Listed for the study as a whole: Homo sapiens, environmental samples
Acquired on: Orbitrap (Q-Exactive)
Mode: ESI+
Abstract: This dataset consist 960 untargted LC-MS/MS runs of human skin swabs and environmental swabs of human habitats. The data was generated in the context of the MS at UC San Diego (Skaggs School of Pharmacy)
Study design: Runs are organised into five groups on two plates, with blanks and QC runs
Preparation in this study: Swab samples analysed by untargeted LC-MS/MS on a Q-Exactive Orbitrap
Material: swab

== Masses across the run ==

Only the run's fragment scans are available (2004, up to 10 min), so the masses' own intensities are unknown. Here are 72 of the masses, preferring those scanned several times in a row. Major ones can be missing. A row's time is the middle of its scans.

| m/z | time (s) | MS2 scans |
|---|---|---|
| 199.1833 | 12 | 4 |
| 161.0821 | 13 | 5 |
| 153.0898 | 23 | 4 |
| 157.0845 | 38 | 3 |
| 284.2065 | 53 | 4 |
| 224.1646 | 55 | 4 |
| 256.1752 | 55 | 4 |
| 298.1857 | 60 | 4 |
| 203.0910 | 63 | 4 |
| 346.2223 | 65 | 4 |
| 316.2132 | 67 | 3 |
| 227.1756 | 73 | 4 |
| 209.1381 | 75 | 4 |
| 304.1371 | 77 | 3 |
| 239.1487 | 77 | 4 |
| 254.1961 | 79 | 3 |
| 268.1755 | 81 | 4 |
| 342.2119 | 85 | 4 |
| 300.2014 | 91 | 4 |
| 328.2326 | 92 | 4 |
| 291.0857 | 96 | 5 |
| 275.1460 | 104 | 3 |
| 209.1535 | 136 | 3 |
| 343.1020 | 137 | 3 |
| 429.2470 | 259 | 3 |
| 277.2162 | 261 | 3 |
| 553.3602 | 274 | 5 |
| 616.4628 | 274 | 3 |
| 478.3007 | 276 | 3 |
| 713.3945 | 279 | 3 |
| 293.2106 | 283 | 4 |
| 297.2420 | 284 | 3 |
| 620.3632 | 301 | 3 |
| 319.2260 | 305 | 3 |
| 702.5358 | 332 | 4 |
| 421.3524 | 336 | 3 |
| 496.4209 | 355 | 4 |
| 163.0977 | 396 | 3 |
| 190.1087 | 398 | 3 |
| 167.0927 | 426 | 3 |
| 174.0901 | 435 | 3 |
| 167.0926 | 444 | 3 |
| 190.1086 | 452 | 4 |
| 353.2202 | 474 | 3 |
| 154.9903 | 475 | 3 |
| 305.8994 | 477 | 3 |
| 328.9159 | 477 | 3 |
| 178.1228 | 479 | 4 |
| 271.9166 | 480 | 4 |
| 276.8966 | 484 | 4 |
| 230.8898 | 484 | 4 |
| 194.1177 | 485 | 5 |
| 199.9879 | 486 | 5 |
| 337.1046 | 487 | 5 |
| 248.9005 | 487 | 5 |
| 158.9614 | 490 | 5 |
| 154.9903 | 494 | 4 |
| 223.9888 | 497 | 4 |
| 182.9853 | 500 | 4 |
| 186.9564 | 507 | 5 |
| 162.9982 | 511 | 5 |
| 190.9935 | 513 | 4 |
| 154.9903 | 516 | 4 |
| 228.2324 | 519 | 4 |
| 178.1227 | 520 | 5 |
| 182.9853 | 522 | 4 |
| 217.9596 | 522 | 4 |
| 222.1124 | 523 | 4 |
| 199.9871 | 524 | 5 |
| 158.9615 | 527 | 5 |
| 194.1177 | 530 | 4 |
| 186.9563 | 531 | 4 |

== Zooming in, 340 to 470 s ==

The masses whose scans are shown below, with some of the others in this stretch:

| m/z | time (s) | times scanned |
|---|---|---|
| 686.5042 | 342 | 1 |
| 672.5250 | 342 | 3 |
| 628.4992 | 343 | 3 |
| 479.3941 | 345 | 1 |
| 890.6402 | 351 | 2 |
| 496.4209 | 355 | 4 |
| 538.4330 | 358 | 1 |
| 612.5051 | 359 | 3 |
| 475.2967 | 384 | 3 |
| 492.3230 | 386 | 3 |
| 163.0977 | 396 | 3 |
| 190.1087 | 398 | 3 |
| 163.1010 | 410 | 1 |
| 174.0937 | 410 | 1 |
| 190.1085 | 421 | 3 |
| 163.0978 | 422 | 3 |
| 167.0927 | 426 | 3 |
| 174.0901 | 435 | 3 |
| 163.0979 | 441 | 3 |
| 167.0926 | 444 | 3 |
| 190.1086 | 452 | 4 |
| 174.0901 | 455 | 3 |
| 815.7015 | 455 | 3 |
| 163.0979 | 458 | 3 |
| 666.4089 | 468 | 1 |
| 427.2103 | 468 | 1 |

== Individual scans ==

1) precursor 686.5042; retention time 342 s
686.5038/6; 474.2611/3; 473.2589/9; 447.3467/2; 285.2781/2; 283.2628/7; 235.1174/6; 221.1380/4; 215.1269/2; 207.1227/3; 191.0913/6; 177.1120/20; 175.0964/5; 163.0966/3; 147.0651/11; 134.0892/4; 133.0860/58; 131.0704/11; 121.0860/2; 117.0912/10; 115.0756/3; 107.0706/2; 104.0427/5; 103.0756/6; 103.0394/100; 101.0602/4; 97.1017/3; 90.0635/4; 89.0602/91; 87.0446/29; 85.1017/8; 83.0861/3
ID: C34H72NO12+; most likely C34H68O12 as [M+NH4]+. No structure assigned. Estimated probability 0.96. Class: Carboxylic acids and derivatives.
Possible structures for C34H68O12 [M+NH4]+ (probability):
  CCCCCCCCCCCCCCOCCOCCOCCOCCOCCOCCOCCOCCOCCOCC(=O)O 11%
  CCCCCCCCCCOCCOCCOCCOCCOCCOCCOCCOCCOCCOCC(=O)OC(C)(C)C 7%
  CCCCCCCCCCCCCCOC(=O)COCCOCCOCCOCCOCCOCCOCCOCCOCCO (in silico) 5%
  none of these 77%
Assigned peaks:
  85.1017 = C6H13+
  87.0446 = C4H7O2+
  89.0602 = C4H9O2+
  103.0394 = C4H7O3+
  103.0756 = C5H11O2+
  117.0912 = C6H13O2+
  131.0704 = C6H11O3+
  147.0651 = C6H11O4+
  175.0964 = C8H15O4+
  191.0913 = C8H15O5+
  235.1174 = C10H19O6+
  283.2628 = C18H35O2+
  473.2589 = C20H41O12+
  686.5038 = C34H72NO12+ (precursor)

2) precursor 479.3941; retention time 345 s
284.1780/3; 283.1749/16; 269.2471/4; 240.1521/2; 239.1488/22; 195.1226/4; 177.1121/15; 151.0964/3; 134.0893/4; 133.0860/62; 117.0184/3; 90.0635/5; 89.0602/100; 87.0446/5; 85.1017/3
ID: C26H55O7+; most likely C26H54O7 as [M+H]+. No structure assigned. Estimated probability 0.97. Class: Organooxygen compounds.
Possible structures for C26H54O7 [M+H]+ (probability):
  3,6,9,12,15,18-Hexaoxadotriacontan-1-ol, CCCCCCCCCCCCCCOCCOCCOCCOCCOCCOCCO 29%
  CCCCCCCCCCCCC(C)OCCOCCOCCOCCOCCOCCO (in silico) 5%
  none of these 66%
Assigned peaks:
  87.0446 = C4H7O2+
  195.1226 = C8H19O5+
  239.1488 = C10H23O6+
  283.1749 = C12H27O7+

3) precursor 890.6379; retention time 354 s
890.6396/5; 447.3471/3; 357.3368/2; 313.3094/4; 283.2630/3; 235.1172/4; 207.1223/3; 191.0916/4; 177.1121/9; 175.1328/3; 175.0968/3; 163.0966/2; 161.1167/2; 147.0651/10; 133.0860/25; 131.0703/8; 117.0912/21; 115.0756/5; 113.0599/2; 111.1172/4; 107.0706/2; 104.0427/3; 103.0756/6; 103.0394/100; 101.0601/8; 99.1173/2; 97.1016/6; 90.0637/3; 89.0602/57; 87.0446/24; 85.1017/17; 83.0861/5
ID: C44H92NO16+; most likely C44H88O16 as [M+NH4]+. No structure assigned. Estimated probability 0.94. Class: Carboxylic acids and derivatives.
Possible structures for C44H88O16 [M+NH4]+ (probability):
  CCCCCCCCCCCCCCCCOCCOCCOCCOCCOCCOCCOCCOCCOCCOCCOCCOCCOCCOCC(=O)O (in silico) 13%
  none of these 87%
Assigned peaks:
  83.0861 = C6H11+
  85.1017 = C6H13+
  87.0446 = C4H7O2+
  89.0602 = C4H9O2+
  97.1016 = C7H13+
  101.0601 = C5H9O2+
  103.0394 = C4H7O3+
  103.0756 = C5H11O2+
  115.0756 = C6H11O2+
  117.0912 = C6H13O2+
  131.0703 = C6H11O3+
  147.0651 = C6H11O4+
  235.1172 = C10H19O6+
  890.6396 = C44H92NO16+ (precursor)

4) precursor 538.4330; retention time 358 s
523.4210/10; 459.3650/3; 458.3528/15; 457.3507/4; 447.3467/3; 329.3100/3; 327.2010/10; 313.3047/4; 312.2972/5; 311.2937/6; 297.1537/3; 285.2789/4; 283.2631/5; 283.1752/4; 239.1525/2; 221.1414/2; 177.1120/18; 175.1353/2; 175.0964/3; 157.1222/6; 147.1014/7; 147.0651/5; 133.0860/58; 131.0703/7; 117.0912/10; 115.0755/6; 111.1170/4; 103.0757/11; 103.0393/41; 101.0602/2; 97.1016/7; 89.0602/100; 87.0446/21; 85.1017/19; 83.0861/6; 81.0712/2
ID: C28H60NO8+; most likely C28H56O8 as [M+NH4]+. No structure assigned. Estimated probability 0.96.
Possible structures for C28H56O8 [M+NH4]+ (probability):
  CCCCCCCCCCCCCCCCOCCOCCOCCOCCOCCOCC(=O)O 27%
  none of these 73%
Assigned peaks:
  83.0861 = C6H11+
  85.1017 = C6H13+
  87.0446 = C4H7O2+
  97.1016 = C7H13+
  103.0393 = C4H7O3+
  103.0757 = C5H11O2+
  111.1170 = C8H15+
  115.0755 = C6H11O2+
  117.0912 = C6H13O2+
  131.0703 = C6H11O3+
  147.0651 = C6H11O4+
  147.1014 = C7H15O3+
  157.1222 = C9H17O2+
  283.2631 = C18H35O2+
  285.2789 = C18H37O2+
  327.2010 = C14H31O8+
  457.3507 = C26H49O6+

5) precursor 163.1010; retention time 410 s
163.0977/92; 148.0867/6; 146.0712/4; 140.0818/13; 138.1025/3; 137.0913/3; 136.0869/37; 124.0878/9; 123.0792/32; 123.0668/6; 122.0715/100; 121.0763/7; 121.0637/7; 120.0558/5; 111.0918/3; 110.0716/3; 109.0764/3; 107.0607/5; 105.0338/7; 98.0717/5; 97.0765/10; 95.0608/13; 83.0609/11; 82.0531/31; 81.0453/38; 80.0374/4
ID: No annotation.

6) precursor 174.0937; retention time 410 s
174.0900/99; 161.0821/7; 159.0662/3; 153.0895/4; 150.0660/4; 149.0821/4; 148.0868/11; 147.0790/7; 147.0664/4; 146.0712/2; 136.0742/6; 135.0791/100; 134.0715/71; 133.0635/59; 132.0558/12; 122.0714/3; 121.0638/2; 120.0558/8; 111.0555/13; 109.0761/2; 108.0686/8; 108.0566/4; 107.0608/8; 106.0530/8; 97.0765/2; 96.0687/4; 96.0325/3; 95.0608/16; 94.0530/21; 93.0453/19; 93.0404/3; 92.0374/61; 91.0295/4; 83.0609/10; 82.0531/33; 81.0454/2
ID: Not annotated.

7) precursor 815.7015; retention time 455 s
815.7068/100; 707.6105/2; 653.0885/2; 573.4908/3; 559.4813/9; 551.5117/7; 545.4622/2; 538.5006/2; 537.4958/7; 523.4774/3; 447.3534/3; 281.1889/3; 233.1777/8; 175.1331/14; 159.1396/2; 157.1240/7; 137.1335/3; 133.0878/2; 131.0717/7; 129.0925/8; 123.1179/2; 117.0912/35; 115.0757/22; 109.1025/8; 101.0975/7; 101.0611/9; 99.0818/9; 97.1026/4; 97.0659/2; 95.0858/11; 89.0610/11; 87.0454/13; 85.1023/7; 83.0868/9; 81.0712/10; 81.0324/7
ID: By mass alone: 137.1335 C10H17+, 123.1179 C9H15+, 117.0912 C6H13O2+, 115.0757 C6H11O2+, 95.0858 C7H11+.

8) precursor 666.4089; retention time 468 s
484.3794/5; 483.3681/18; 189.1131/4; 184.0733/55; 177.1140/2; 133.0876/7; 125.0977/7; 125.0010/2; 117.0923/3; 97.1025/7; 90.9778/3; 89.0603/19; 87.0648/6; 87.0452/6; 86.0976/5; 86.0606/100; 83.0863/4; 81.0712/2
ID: [M+H]+ of PC 28:6, C36H60NO8P (rule-based lipid annotation).
Assigned peaks:
  86.0606 = C4H8NO+
  184.0733 = C5H15NO4P+

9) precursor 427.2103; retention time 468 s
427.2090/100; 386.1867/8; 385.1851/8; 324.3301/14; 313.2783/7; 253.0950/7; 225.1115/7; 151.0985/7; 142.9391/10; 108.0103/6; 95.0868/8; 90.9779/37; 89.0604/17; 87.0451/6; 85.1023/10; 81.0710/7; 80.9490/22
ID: By mass alone: 89.0604 C4H9O2+, 87.0451 C4H7O2+. Often a marker: 89.0604 (polyethylene glycol unit); isomers are possible.

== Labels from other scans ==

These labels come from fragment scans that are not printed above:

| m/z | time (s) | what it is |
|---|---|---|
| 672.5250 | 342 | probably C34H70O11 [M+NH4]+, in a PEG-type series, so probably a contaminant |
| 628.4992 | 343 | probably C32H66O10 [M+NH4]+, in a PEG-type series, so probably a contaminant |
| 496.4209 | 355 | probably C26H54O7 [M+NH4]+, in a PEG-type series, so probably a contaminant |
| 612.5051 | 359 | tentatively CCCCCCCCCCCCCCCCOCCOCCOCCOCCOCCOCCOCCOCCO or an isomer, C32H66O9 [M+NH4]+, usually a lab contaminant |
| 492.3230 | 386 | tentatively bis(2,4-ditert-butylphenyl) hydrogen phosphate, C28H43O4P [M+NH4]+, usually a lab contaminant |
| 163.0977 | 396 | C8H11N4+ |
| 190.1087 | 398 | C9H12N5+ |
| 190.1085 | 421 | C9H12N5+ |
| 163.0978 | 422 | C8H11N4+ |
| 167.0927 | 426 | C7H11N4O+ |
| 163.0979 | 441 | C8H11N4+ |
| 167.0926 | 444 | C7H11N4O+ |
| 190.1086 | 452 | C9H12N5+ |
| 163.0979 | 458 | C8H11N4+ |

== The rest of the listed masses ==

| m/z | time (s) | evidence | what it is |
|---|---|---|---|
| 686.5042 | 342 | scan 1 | probably C34H68O12 [M+NH4]+ |
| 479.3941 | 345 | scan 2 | probably C26H54O7 [M+H]+ |
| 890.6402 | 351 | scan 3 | probably C44H88O16 [M+NH4]+ |
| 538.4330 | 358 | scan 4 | probably C28H56O8 [M+NH4]+ |
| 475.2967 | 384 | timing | probably [M+H]+ of the molecule that gives 492.3230 (C28H43O4P), usually a lab contaminant |
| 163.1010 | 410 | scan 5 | unassigned |
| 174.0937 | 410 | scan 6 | unassigned |
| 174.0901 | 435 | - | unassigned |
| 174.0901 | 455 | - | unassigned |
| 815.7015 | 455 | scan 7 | unassigned |
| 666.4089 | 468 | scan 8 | PC 28:6, C36H60NO8P [M+H]+ |
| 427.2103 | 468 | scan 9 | unassigned |

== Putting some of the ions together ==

- At 386 s, 2 masses probably come from one molecule, tentatively bis(2,4-ditert-butylphenyl) hydrogen phosphate (C28H43O4P), usually a lab contaminant: 492.3230 [M+NH4]+ and 475.2967 [M+H]+.